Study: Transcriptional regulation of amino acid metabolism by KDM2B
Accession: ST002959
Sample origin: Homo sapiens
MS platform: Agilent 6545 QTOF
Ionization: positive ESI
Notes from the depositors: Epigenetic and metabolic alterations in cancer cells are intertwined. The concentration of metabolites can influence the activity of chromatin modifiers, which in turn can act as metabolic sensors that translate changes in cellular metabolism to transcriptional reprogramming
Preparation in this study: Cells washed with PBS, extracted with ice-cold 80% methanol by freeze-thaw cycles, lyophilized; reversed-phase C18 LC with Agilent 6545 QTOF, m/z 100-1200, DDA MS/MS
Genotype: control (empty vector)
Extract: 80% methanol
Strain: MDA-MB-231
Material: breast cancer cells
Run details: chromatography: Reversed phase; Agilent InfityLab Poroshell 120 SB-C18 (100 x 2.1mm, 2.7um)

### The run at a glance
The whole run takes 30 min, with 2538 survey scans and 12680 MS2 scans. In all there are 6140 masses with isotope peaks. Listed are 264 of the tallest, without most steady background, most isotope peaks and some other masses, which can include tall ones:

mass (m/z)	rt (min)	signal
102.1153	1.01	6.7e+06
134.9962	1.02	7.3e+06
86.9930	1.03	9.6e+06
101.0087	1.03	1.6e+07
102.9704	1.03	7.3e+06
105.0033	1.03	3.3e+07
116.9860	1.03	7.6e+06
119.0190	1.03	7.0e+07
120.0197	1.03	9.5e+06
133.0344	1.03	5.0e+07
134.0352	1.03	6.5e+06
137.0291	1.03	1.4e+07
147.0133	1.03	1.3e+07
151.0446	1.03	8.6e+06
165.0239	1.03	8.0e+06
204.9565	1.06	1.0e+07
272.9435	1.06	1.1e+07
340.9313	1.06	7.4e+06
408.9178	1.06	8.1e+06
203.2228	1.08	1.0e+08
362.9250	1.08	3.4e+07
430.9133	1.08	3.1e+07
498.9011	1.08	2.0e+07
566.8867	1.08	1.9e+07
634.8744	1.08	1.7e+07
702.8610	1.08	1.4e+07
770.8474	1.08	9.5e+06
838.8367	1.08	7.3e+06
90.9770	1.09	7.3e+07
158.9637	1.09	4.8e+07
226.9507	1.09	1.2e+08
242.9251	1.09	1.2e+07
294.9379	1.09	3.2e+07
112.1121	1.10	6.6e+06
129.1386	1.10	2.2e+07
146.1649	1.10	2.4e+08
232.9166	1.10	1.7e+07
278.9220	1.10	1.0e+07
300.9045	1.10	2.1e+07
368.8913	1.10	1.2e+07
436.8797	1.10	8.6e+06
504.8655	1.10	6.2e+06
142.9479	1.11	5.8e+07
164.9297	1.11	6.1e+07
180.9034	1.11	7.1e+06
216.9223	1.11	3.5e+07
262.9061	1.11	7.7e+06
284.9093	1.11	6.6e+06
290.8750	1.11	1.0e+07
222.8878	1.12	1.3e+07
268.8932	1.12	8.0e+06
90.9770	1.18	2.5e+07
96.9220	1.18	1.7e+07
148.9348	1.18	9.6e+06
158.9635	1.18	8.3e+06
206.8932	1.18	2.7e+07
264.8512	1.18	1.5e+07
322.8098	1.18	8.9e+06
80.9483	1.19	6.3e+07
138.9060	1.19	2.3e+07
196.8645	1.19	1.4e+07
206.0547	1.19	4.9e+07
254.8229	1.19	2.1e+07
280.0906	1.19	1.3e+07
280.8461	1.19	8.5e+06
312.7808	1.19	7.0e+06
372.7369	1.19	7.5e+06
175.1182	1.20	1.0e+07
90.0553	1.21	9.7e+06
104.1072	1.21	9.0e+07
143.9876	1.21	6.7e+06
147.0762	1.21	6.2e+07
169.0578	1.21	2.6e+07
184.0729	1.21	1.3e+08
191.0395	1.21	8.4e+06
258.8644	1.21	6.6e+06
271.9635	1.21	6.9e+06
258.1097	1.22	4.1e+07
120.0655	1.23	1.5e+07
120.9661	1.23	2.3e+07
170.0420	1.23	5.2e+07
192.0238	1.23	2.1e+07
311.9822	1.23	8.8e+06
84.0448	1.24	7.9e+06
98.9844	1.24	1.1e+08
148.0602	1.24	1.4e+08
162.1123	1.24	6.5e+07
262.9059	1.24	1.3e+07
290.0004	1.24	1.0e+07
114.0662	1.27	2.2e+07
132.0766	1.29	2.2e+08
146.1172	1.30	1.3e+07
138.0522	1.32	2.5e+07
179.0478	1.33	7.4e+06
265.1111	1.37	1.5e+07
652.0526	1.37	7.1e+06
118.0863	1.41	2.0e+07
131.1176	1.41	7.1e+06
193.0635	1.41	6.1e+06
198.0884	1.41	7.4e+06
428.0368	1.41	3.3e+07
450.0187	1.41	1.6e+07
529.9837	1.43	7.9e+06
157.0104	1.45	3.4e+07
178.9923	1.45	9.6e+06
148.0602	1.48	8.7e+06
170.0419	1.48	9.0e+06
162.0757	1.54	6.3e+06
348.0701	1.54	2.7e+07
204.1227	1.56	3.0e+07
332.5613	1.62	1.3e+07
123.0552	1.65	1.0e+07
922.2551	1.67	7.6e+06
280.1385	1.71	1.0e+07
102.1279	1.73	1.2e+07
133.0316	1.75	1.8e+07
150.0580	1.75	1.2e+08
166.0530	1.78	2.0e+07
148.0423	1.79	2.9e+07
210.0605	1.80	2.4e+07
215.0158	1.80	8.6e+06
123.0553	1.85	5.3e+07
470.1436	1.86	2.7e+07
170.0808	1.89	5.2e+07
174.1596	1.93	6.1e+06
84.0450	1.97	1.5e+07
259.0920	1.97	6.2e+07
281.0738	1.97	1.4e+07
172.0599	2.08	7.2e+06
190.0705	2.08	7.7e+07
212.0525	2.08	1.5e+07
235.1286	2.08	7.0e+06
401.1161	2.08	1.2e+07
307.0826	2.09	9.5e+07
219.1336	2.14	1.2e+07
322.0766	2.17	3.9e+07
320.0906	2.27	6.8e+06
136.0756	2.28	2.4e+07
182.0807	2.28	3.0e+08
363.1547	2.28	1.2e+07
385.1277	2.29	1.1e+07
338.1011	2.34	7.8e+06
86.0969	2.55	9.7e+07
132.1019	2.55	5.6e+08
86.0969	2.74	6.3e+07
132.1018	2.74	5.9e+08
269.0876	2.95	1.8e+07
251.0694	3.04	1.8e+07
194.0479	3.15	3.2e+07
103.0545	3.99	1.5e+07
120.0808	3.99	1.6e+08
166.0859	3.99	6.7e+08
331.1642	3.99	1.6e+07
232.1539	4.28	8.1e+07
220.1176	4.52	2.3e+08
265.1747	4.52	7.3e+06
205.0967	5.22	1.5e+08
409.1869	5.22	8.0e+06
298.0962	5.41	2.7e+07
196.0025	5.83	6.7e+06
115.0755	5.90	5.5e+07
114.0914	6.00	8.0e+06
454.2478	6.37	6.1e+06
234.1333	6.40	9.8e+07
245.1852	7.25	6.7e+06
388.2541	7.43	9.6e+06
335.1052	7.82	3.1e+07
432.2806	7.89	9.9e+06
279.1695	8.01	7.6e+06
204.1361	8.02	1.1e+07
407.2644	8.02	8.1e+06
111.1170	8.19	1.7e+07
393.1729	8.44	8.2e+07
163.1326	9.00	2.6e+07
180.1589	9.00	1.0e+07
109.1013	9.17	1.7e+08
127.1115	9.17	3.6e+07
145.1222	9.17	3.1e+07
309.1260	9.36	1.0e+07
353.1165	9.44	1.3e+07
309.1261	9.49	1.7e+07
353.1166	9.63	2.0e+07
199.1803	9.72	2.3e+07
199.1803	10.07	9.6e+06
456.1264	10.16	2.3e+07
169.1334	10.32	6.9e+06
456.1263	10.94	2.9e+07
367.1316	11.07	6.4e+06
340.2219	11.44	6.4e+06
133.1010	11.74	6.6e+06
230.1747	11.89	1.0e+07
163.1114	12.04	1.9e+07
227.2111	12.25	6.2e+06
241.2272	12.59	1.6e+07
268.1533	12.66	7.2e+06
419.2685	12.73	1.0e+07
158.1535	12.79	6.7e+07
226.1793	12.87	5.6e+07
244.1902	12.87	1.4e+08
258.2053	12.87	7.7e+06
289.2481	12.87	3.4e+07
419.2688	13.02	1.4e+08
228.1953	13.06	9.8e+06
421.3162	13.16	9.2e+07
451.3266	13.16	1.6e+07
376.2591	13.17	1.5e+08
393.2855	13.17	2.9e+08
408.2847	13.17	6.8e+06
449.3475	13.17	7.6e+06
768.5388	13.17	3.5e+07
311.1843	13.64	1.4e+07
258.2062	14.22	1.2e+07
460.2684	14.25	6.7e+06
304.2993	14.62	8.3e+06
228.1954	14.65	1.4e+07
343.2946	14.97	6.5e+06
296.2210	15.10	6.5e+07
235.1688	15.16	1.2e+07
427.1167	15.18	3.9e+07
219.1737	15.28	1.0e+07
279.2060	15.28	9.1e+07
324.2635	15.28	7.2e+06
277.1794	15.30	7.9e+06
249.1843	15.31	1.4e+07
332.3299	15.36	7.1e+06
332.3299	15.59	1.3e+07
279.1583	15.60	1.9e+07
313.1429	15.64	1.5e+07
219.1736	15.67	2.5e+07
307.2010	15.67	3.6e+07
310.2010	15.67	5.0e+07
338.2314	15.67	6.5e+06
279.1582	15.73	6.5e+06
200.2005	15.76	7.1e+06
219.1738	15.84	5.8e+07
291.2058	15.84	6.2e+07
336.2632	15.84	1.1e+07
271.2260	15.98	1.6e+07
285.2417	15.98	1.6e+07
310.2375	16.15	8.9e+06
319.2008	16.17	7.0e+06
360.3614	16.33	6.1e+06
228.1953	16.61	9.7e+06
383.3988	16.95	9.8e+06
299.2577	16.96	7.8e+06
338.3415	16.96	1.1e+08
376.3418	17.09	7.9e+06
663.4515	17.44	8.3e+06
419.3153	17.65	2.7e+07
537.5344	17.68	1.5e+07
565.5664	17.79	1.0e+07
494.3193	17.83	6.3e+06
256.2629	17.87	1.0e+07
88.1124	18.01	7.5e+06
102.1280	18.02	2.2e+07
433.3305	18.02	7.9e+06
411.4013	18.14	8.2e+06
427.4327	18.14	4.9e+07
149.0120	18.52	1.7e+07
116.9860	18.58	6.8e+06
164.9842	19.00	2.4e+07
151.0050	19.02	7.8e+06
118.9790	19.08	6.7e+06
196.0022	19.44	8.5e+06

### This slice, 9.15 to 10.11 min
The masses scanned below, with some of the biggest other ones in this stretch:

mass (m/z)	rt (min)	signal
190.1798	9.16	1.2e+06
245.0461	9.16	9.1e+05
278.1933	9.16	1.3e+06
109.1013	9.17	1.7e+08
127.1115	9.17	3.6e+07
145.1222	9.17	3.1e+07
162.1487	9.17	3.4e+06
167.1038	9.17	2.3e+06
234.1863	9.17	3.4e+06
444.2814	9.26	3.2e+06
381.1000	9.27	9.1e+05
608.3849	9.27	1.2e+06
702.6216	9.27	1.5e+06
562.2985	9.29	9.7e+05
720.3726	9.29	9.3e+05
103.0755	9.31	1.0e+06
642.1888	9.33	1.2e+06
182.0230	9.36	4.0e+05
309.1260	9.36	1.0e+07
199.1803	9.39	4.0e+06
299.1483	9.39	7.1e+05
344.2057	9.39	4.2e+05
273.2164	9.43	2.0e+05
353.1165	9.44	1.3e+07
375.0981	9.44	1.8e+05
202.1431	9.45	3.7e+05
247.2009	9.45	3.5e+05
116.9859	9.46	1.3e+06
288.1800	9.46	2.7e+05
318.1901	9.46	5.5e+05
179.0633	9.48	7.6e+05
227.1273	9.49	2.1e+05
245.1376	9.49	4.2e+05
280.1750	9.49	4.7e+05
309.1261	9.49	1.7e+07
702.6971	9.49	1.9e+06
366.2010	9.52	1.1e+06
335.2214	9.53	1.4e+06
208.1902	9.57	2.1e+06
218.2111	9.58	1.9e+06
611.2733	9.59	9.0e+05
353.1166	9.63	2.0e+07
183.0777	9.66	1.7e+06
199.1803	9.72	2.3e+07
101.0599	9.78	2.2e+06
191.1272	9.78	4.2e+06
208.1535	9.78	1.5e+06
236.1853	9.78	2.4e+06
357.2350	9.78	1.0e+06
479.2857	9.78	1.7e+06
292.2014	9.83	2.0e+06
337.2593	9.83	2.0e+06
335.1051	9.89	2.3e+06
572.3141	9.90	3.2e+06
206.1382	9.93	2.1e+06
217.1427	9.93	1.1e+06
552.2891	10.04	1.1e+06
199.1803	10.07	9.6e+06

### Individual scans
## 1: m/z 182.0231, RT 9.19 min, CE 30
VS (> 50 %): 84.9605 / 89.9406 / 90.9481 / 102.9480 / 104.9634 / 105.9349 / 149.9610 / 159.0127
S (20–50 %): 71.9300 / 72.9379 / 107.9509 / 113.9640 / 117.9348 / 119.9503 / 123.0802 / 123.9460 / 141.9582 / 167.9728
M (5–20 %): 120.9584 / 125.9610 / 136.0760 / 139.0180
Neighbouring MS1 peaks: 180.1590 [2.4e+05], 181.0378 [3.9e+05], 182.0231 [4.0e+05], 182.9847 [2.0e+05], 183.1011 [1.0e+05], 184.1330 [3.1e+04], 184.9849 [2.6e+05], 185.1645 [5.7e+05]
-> Likely inorganic or metal-containing ion. Confidence 0.80.

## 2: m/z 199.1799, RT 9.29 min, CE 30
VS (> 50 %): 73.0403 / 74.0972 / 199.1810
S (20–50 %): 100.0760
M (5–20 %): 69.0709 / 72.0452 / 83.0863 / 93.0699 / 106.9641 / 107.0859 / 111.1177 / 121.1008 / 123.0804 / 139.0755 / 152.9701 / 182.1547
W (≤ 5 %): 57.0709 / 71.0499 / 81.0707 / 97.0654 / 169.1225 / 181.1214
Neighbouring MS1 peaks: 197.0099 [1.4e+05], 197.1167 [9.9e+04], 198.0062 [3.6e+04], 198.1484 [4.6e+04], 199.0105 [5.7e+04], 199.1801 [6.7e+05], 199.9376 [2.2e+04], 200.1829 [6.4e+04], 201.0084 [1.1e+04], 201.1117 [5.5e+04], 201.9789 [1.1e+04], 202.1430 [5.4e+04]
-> Likely formula C11H22N2O ([M+H]+, ion C11H23N2O+). Confidence 0.90.
Peaks:
m/z 57.0709 C4H9+
m/z 69.0709 C5H9+
m/z 71.0499 C4H7O+
m/z 72.0452 C3H6NO+
m/z 73.0403 C2H5N2O+
m/z 74.0972 C4H12N+
m/z 81.0707 C6H9+
m/z 83.0863 C6H11+
m/z 93.0699 C7H9+
m/z 97.0654 C6H9O+
m/z 100.0760 C5H10NO+ (loss of C6H13N)
m/z 107.0859 C8H11+
m/z 111.1177 C8H15+ (loss of C3H8N2O)
m/z 121.1008 C9H13+
m/z 182.1547 C11H20NO+ (loss of NH3)
m/z 199.1810 precursor
Structure candidates for C11H22N2O [M+H]+, most likely first:
3-cyclohexyl-1,1-diethylurea, CCN(CC)C(=O)NC1CCCCC1 10%
none of these 90%

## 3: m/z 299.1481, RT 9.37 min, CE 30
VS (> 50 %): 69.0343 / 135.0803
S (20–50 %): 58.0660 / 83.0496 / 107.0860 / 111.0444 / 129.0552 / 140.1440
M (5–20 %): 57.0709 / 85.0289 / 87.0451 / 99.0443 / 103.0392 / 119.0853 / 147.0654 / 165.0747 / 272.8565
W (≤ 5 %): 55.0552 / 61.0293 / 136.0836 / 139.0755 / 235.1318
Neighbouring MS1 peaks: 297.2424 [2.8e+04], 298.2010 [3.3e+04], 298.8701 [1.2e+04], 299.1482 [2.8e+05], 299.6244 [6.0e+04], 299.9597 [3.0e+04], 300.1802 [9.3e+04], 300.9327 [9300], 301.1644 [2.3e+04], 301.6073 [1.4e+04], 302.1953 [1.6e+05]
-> Likely formula C15H22O6 ([M+H]+, ion C15H23O6+). Confidence 0.96.
Peaks:
m/z 55.0552 C4H7+
m/z 57.0709 C4H9+
m/z 61.0293 C2H5O2+
m/z 69.0343 C4H5O+
m/z 83.0496 C5H7O+
m/z 85.0289 C4H5O2+
m/z 87.0451 C4H7O2+
m/z 99.0443 C5H7O2+
m/z 103.0392 C4H7O3+
m/z 107.0860 C8H11+
m/z 111.0444 C6H7O2+
m/z 119.0853 C9H11+
m/z 129.0552 C6H9O3+
m/z 135.0803 C9H11O+
m/z 139.0755 C8H11O2+
m/z 147.0654 C6H11O4+
Structure candidates for C15H22O6 [M+H]+, most likely first:
Cc1ccc(C2OCC(O)C(C(O)C(O)CO)O2)cc1C 14%
Cc1ccc(C2OC(CO)C(O)C(C(O)CO)O2)cc1C 11%
Cc1ccc(C2OCC(O)C(C(O)C(O)CO)O2)c(C)c1 5%
none of these 70%

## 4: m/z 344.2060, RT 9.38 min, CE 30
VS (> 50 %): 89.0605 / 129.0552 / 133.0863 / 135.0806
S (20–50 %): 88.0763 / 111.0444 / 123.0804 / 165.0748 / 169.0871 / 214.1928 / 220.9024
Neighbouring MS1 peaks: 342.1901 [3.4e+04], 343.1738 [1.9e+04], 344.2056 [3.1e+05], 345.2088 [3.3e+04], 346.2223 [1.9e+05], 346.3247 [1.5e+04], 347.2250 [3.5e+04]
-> Composition C17H30NO6+; not identified further. Confidence 0.97.
Peaks:
m/z 89.0605 C4H9O2+
m/z 111.0444 C6H7O2+
m/z 123.0804 C8H11O+
m/z 129.0552 C6H9O3+
m/z 133.0863 C6H13O3+
m/z 135.0806 C9H11O+
m/z 169.0871 C9H13O3+

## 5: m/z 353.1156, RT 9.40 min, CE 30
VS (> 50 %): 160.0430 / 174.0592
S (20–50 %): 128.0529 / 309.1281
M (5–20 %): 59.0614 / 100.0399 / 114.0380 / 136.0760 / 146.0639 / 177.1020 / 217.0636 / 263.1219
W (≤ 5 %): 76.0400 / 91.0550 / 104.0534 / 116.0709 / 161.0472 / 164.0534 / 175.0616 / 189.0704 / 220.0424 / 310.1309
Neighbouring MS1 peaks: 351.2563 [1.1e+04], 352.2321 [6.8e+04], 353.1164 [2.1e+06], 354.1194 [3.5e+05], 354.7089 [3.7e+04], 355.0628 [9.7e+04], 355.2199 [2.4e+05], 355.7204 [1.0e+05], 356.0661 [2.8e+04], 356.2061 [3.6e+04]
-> [M+H]+ of C16H20N2O5S; best candidate, uncertain: Benzylpenicilloic acid, CC1(C)SC(C(NC(=O)Cc2ccccc2)C(=O)O)NC1C(=O)O. Confidence 0.69. Likely class: Carboxylic acids and derivatives.
Peaks:
m/z 59.0614 C2H7N2+
m/z 91.0550 C7H7+
m/z 100.0399 C4H6NO2+
m/z 114.0380 C5H8NS+
m/z 128.0529 C6H10NS+
m/z 136.0760 C8H10NO+
m/z 146.0639 C6H12NOS+
m/z 160.0430 C6H10NO2S+
m/z 174.0592 C7H12NO2S+
m/z 177.1020 C10H13N2O+
m/z 263.1219 C14H19N2OS+ (loss of C2H2O4)
m/z 309.1281 C15H21N2O3S+ (loss of CO2)
Structure candidates for C16H20N2O5S [M+H]+, most likely first:
Benzylpenicilloic acid, CC1(C)SC(C(NC(=O)Cc2ccccc2)C(=O)O)NC1C(=O)O 69%
CC1(C)C(C(=O)O)N2C(=O)C(NC(=O)Cc3ccccc3)C2[SH]1O 7%
none of these 24%

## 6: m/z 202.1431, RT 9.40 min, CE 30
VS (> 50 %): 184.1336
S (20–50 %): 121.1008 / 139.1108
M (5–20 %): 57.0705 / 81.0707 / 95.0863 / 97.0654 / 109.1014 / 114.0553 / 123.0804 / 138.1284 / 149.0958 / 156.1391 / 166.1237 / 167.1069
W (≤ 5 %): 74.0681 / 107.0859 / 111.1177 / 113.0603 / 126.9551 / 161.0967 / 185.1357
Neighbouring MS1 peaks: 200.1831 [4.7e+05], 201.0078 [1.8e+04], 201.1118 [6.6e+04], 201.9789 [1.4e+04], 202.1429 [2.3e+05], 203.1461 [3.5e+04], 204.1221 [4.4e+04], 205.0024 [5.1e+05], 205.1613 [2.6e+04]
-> Composition C10H20NO3+; not identified further. Confidence 0.95.
Peaks:
m/z 57.0705 C4H9+
m/z 81.0707 C6H9+
m/z 95.0863 C7H11+
m/z 97.0654 C6H9O+
m/z 107.0859 C8H11+
m/z 109.1014 C8H13+ (loss of C2H7NO3)
m/z 113.0603 C6H9O2+ (loss of C4H11NO)
m/z 114.0553 C5H8NO2+ (loss of C5H12O)
m/z 121.1008 C9H13+
m/z 123.0804 C8H11O+
m/z 138.1284 C9H16N+ (loss of CH2O2 + H2O)
m/z 149.0958 C10H13O+ (loss of 2 H2O + NH3)
m/z 156.1391 C9H18NO+ (loss of CH2O2)
m/z 166.1237 C10H16NO+ (loss of 2 H2O)
m/z 167.1069 C10H15O2+ (loss of H2O + NH3)
m/z 184.1336 C10H18NO2+ (loss of H2O)

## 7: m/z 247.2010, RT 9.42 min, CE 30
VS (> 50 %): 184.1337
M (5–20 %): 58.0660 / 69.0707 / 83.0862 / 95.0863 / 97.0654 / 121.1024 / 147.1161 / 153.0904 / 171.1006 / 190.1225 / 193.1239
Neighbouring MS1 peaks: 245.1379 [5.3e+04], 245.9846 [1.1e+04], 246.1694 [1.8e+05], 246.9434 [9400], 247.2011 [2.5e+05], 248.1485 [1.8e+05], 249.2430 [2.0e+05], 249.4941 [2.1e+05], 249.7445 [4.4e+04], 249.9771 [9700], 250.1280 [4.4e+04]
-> Tentative composition C12H27N2O3+. This ion alone may not settle the call. Confidence 0.84.
Peaks:
m/z 58.0660 C3H8N+
m/z 69.0707 C5H9+
m/z 83.0862 C6H11+
m/z 95.0863 C7H11+
m/z 97.0654 C6H9O+
m/z 121.1024 C9H13+
m/z 184.1337 C10H18NO2+

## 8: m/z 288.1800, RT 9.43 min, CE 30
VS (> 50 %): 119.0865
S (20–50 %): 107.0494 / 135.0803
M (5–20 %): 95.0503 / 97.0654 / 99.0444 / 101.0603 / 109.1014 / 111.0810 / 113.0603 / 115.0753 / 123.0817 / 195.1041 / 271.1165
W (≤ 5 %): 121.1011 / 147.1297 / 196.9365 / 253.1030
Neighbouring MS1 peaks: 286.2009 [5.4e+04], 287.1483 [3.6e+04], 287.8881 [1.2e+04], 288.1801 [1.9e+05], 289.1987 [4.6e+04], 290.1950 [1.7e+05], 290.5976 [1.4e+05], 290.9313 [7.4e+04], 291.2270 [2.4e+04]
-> Likely formula C14H22O5 ([M+NH4]+, ion C14H26NO5+). Confidence 0.84.
Peaks:
m/z 95.0503 C6H7O+
m/z 97.0654 C6H9O+
m/z 99.0444 C5H7O2+
m/z 101.0603 C5H9O2+
m/z 107.0494 C7H7O+
m/z 109.1014 C8H13+
m/z 111.0810 C7H11O+
m/z 113.0603 C6H9O2+
m/z 115.0753 C6H11O2+
m/z 119.0865 C9H11+
m/z 121.1011 C9H13+
m/z 123.0817 C8H11O+
m/z 135.0803 C9H11O+

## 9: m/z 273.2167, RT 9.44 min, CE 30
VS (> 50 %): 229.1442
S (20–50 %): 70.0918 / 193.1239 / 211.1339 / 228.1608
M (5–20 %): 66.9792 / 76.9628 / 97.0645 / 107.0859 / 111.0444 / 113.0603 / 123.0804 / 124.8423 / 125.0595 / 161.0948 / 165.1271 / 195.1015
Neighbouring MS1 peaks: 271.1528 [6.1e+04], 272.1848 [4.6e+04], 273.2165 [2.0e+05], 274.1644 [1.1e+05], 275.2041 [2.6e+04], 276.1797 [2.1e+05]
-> Mass differences fit C2H7N to 228.1608. Fragments with one fitting formula: 113.0603 C6H9O2+. No confident formula. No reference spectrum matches.

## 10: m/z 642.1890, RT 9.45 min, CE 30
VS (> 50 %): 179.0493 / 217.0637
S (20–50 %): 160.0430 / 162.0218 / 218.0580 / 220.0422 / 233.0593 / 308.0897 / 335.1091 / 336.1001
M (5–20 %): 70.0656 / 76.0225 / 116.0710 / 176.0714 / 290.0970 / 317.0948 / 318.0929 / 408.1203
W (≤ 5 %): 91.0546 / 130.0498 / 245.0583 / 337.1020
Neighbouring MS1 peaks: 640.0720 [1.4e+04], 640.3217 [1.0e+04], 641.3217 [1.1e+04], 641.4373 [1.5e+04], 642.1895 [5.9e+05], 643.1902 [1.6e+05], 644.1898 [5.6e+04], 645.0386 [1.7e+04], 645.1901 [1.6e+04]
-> Likely formula C26H35N5O10S2 ([M+H]+, ion C26H36N5O10S2+). Confidence 0.77.
Peaks:
m/z 70.0656 C4H8N+
m/z 76.0225 C2H6NS+
m/z 91.0546 C7H7+
m/z 116.0710 C5H10NO2+
m/z 130.0498 C5H8NO3+
m/z 160.0430 C6H10NO2S+
m/z 176.0714 C10H10NO2+
m/z 218.0580 C12H10O4+•
m/z 233.0593 C8H13N2O4S+
m/z 317.0948 C7H17N4O10+
m/z 318.0929 C23H12NO+
m/z 335.1091 C12H19N2O9+
m/z 408.1203 C13H22N5O8S+

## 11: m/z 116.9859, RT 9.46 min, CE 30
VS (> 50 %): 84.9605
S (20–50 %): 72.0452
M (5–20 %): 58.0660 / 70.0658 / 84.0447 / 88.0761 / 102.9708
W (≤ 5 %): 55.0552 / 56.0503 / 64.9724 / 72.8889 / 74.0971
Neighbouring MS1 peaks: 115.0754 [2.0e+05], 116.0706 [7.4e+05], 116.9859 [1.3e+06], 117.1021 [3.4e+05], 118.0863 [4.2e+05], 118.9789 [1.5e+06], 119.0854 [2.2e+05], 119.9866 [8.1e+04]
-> Mass differences fit CH4O to 84.9605. No confident formula. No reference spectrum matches.

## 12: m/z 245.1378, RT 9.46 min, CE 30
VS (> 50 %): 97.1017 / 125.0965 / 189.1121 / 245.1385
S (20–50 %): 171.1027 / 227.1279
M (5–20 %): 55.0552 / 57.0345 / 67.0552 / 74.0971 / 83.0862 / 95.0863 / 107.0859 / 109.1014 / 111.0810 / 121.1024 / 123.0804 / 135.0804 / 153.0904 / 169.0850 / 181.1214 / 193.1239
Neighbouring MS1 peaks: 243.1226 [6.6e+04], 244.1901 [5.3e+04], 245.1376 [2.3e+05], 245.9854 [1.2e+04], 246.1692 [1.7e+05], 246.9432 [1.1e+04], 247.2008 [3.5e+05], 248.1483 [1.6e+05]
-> Composition C12H21O5+; not identified further. Confidence 0.99.
Peaks:
m/z 55.0552 C4H7+
m/z 57.0345 C3H5O+
m/z 67.0552 C5H7+
m/z 83.0862 C6H11+
m/z 95.0863 C7H11+
m/z 97.1017 C7H13+
m/z 107.0859 C8H11+
m/z 109.1014 C8H13+
m/z 111.0810 C7H11O+
m/z 121.1024 C9H13+
m/z 123.0804 C8H11O+
m/z 125.0965 C8H13O+
m/z 135.0804 C9H11O+
m/z 171.1027 C9H15O3+ (loss of C3H6O2)
m/z 189.1121 C9H17O4+ (loss of C3H4O)
m/z 227.1279 C12H19O4+ (loss of H2O)
m/z 245.1385 precursor

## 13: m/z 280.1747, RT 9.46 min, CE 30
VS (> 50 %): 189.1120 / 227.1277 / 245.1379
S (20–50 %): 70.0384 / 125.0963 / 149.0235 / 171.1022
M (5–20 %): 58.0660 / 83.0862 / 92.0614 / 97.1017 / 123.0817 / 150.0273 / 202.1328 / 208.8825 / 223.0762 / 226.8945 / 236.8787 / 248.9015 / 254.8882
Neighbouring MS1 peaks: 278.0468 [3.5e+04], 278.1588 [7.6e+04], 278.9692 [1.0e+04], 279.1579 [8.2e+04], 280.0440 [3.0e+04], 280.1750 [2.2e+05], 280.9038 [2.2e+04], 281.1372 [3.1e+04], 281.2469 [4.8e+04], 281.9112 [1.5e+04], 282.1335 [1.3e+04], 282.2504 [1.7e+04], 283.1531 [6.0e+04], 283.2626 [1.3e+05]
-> Likely formula C12H22O6 ([M+NH4]+, ion C12H26NO6+). This scan alone may not settle the call. Confidence 0.93.
Peaks:
m/z 83.0862 C6H11+
m/z 97.1017 C7H13+
m/z 123.0817 C8H11O+
m/z 125.0963 C8H13O+
m/z 171.1022 C9H15O3+
m/z 189.1120 C9H17O4+ (loss of C3H9NO2)
m/z 227.1277 C12H19O4+ (loss of 2 H2O + NH3)

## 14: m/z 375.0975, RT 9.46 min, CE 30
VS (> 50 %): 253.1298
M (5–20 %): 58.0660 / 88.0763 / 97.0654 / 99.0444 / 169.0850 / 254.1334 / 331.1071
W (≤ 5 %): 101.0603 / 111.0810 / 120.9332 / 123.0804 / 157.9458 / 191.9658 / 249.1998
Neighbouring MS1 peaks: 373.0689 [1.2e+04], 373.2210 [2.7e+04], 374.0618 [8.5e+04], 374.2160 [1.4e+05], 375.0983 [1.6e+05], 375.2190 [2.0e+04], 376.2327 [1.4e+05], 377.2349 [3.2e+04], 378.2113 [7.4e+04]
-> Comes out with scan 5, and the two masses fit one molecule, C16H20N2O5S, as [M+H]+ there and [M+Na]+ here. That would make the ion C16H20N2NaO5S+.

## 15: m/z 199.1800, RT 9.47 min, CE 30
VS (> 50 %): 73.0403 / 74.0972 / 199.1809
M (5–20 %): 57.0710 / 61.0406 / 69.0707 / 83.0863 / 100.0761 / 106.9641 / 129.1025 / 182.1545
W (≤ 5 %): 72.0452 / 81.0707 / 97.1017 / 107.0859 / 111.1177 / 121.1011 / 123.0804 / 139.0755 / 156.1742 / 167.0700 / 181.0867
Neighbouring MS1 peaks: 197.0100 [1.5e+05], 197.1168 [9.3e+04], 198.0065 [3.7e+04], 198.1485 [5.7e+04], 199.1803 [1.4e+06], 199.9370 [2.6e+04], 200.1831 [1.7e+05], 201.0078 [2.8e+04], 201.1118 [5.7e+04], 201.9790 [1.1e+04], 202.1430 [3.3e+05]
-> Likely formula C11H22N2O ([M+H]+, ion C11H23N2O+). Confidence 0.91.
Peaks:
m/z 57.0710 C4H9+
m/z 69.0707 C5H9+
m/z 72.0452 C3H6NO+
m/z 73.0403 C2H5N2O+
m/z 74.0972 C4H12N+
m/z 83.0863 C6H11+
m/z 100.0761 C5H10NO+ (loss of C6H13N)
m/z 107.0859 C8H11+
m/z 129.1025 C6H13N2O+ (loss of C5H10)
m/z 182.1545 C11H20NO+ (loss of NH3)
m/z 199.1809 precursor
Structure candidates for C11H22N2O [M+H]+, most likely first:
3-cyclohexyl-1,1-diethylurea, CCN(CC)C(=O)NC1CCCCC1 10%
none of these 90%

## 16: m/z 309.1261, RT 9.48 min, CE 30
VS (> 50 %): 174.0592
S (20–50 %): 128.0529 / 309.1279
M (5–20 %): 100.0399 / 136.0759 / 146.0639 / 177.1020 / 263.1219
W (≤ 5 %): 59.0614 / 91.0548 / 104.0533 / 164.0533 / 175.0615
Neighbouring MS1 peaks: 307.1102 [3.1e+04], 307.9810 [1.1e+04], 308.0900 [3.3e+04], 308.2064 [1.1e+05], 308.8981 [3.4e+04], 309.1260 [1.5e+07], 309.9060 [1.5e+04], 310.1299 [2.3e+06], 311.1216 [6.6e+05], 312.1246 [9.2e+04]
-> Likely benzylpenilloic acid, CC1(C)SC(CNC(=O)Cc2ccccc2)NC1C(=O)O (C15H20N2O3S, [M+H]+). Confidence 0.77.
Peaks:
m/z 59.0614 C2H7N2+
m/z 100.0399 C4H6NO2+
m/z 128.0529 C6H10NS+
m/z 136.0759 C8H10NO+
m/z 146.0639 C6H12NOS+
m/z 174.0592 C7H12NO2S+
m/z 177.1020 C10H13N2O+
m/z 263.1219 C14H19N2OS+ (loss of CH2O2)
m/z 309.1279 precursor
Structure candidates for C15H20N2O3S [M+H]+, most likely first:
benzylpenilloic acid, CC1(C)SC(CNC(=O)Cc2ccccc2)NC1C(=O)O 77%
none of these 23%

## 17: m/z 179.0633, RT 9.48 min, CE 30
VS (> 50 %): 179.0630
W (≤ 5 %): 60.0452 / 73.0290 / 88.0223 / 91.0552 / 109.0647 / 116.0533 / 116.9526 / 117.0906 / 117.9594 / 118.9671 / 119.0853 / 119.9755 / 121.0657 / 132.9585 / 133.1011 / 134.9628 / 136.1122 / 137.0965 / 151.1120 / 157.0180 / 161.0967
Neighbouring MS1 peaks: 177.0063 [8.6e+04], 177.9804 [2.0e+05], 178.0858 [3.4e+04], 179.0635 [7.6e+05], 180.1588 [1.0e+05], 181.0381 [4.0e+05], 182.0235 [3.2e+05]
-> Likely inorganic or metal-containing ion. This scan alone may not settle the call. Confidence 0.78.

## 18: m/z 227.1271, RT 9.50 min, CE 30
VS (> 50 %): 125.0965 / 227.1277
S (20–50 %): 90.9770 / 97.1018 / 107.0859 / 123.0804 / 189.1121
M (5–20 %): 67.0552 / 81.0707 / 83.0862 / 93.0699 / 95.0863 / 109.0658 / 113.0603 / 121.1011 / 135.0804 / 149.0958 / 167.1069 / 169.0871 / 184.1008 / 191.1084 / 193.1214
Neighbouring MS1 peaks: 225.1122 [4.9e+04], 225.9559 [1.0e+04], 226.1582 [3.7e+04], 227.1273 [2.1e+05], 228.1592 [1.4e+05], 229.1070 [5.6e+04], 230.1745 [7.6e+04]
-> Comes out with scan 13, whose fragments include this mass, so it may be a piece broken off in the ion source. Without that clue: Likely formula C12H18O4 ([M+H]+, ion C12H19O4+). Confidence 0.77.
Peaks:
m/z 67.0552 C5H7+
m/z 81.0707 C6H9+
m/z 83.0862 C6H11+
m/z 93.0699 C7H9+
m/z 95.0863 C7H11+
m/z 97.1018 C7H13+
m/z 107.0859 C8H11+
m/z 109.0658 C7H9O+
m/z 113.0603 C6H9O2+
m/z 121.1011 C9H13+
m/z 123.0804 C8H11O+
m/z 125.0965 C8H13O+
m/z 135.0804 C9H11O+ (loss of C3H8O3)
m/z 149.0958 C10H13O+ (loss of C2H6O3)
m/z 167.1069 C10H15O2+ (loss of C2H4O2)
m/z 169.0871 C9H13O3+ (loss of C3H6O)
m/z 189.1121 C9H17O4+ (loss of C3H2)
m/z 227.1277 precursor
Structure candidates for C12H18O4 [M+H]+, most likely first:
C#CCOC(=O)CCCCCCCC(=O)O (in silico) 7%
[(2E,6E)-8-acetyloxyocta-2,6-dienyl] acetate, CC(=O)OCC=CCCC=CCOC(C)=O 4%
none of these 89%

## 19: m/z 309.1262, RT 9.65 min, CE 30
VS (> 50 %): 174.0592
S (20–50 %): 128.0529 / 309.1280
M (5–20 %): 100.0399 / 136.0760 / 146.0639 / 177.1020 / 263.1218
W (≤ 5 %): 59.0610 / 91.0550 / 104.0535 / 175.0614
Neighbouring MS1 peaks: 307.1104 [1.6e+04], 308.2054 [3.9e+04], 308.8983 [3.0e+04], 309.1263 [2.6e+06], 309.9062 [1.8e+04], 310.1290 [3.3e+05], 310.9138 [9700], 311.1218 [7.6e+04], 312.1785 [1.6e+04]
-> Composition C15H21N2O3S+; not identified further. Confidence 0.99.
Peaks:
m/z 59.0610 C2H7N2+
m/z 100.0399 C4H6NO2+
m/z 128.0529 C6H10NS+
m/z 136.0760 C8H10NO+
m/z 146.0639 C6H12NOS+
m/z 174.0592 C7H12NO2S+
m/z 177.1020 C10H13N2O+
m/z 263.1218 C14H19N2OS+ (loss of CH2O2)
m/z 309.1280 precursor

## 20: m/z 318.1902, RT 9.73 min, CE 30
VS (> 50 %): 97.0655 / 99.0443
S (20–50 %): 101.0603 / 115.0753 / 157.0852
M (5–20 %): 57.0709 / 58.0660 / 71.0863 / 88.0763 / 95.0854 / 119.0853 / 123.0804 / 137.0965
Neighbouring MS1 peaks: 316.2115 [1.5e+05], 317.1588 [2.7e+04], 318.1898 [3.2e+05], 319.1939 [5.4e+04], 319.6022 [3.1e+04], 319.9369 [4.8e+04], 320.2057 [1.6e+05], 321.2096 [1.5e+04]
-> Composition C15H28NO6+; not identified further. Confidence 0.98.
Peaks:
m/z 57.0709 C4H9+
m/z 71.0863 C5H11+
m/z 95.0854 C7H11+
m/z 97.0655 C6H9O+
m/z 99.0443 C5H7O2+
m/z 101.0603 C5H9O2+
m/z 115.0753 C6H11O2+
m/z 119.0853 C9H11+
m/z 123.0804 C8H11O+
m/z 137.0965 C9H13O+

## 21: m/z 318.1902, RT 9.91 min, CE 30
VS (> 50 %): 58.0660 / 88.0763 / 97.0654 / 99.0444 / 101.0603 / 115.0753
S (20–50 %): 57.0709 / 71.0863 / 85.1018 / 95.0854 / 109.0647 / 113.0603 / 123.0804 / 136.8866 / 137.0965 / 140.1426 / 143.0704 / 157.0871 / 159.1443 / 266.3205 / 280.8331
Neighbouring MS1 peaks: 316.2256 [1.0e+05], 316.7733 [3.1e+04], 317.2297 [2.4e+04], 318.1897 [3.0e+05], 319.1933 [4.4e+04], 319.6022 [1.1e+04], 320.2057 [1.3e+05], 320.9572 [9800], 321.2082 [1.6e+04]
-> Composition C15H28NO6+; not identified further. Confidence 0.94.
Peaks:
m/z 57.0709 C4H9+
m/z 71.0863 C5H11+
m/z 85.1018 C6H13+
m/z 95.0854 C7H11+
m/z 97.0654 C6H9O+
m/z 99.0444 C5H7O2+
m/z 101.0603 C5H9O2+
m/z 109.0647 C7H9O+
m/z 113.0603 C6H9O2+
m/z 115.0753 C6H11O2+
m/z 123.0804 C8H11O+
m/z 137.0965 C9H13O+
m/z 143.0704 C7H11O3+
m/z 157.0871 C8H13O3+

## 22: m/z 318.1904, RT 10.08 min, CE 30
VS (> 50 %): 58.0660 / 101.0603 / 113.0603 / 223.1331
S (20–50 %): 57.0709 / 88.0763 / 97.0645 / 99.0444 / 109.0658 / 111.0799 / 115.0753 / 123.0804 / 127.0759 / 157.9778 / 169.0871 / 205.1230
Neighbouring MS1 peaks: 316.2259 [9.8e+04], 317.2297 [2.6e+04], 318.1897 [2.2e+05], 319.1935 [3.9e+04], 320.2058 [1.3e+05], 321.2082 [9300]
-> Composition C15H28NO6+; not identified further. Confidence 0.95.
Peaks:
m/z 57.0709 C4H9+
m/z 97.0645 C6H9O+
m/z 99.0444 C5H7O2+
m/z 101.0603 C5H9O2+
m/z 109.0658 C7H9O+
m/z 111.0799 C7H11O+
m/z 113.0603 C6H9O2+
m/z 115.0753 C6H11O2+
m/z 123.0804 C8H11O+
m/z 127.0759 C7H11O2+
m/z 169.0871 C9H13O3+
m/z 205.1230 C13H17O2+
m/z 223.1331 C13H19O3+

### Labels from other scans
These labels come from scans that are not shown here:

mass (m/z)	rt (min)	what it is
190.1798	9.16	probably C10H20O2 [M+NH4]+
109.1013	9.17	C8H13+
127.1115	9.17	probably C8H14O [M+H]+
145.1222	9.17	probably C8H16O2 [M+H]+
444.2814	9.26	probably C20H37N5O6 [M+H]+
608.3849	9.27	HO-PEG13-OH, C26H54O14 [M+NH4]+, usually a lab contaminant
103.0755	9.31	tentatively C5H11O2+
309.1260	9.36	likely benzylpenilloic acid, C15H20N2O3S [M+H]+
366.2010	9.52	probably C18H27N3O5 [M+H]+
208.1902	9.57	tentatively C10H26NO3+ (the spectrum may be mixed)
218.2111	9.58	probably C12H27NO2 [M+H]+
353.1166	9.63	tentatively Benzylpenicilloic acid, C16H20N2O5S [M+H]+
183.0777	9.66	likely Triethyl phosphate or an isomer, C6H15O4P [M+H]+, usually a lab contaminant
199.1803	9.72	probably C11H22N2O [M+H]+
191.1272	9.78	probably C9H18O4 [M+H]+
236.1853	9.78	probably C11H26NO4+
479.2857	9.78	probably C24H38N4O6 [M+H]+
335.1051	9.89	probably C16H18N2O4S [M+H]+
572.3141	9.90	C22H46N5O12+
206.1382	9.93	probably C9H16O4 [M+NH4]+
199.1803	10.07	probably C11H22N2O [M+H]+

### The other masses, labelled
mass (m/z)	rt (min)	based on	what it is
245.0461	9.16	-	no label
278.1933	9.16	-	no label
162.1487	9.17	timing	probably [M+NH4]+ of the molecule that gives 145.1222 (C8H16O2)
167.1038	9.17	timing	probably [M+Na]+ of the molecule that gives 145.1222 (C8H16O2)
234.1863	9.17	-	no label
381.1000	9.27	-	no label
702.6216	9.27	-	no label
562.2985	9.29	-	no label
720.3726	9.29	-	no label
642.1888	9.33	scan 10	probably C26H35N5O10S2 [M+H]+
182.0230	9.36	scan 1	probably an inorganic or metal-containing ion
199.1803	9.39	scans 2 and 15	probably C11H22N2O [M+H]+
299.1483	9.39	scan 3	probably C15H22O6 [M+H]+
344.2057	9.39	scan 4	C17H30NO6+
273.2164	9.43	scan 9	no label
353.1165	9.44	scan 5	tentatively Benzylpenicilloic acid, C16H20N2O5S [M+H]+
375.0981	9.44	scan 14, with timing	probably [M+Na]+ of the molecule that gives 353.1165 (tentatively Benzylpenicilloic acid)
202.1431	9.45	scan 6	C10H20NO3+
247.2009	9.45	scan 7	tentatively C12H27N2O3+
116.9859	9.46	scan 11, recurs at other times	no label (perhaps background, or a peak's tail)
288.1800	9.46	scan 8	probably C14H22O5 [M+NH4]+
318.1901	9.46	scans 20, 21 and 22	C15H28NO6+
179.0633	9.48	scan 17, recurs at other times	probably an inorganic or metal-containing ion (perhaps background, or a peak's tail)
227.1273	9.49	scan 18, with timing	C12H19O4+, probably an in-source fragment of the molecule that gives 280.1750 (C12H22O6)
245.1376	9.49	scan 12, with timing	probably [M+H-H2O]+ of the molecule that gives 280.1750 (C12H22O6)
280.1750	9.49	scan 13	probably C12H22O6 [M+NH4]+
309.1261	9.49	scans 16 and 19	likely benzylpenilloic acid, C15H20N2O3S [M+H]+
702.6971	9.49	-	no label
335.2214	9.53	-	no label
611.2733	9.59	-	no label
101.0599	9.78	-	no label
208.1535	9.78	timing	probably [M+NH4]+ of the molecule that gives 191.1272 (C9H18O4)
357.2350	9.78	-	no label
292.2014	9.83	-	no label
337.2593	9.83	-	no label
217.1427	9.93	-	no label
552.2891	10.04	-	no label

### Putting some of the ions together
- At 9.17 min, 3 masses probably come from one molecule, C8H16O2: 145.1222 [M+H]+, 167.1038 [M+Na]+ and 162.1487 [M+NH4]+.
- At 9.44 min, 2 masses probably come from one molecule, tentatively Benzylpenicilloic acid (C16H20N2O5S): 353.1165 [M+H]+ and 375.0981 [M+Na]+.
- At 9.49 min, 3 masses probably come from one molecule, C12H22O6: 280.1750 [M+NH4]+, 245.1376 [M+H-H2O]+ and 227.1273 fragment.
- At 9.78 min, 2 masses probably come from one molecule, C9H18O4: 191.1272 [M+H]+ and 208.1535 [M+NH4]+.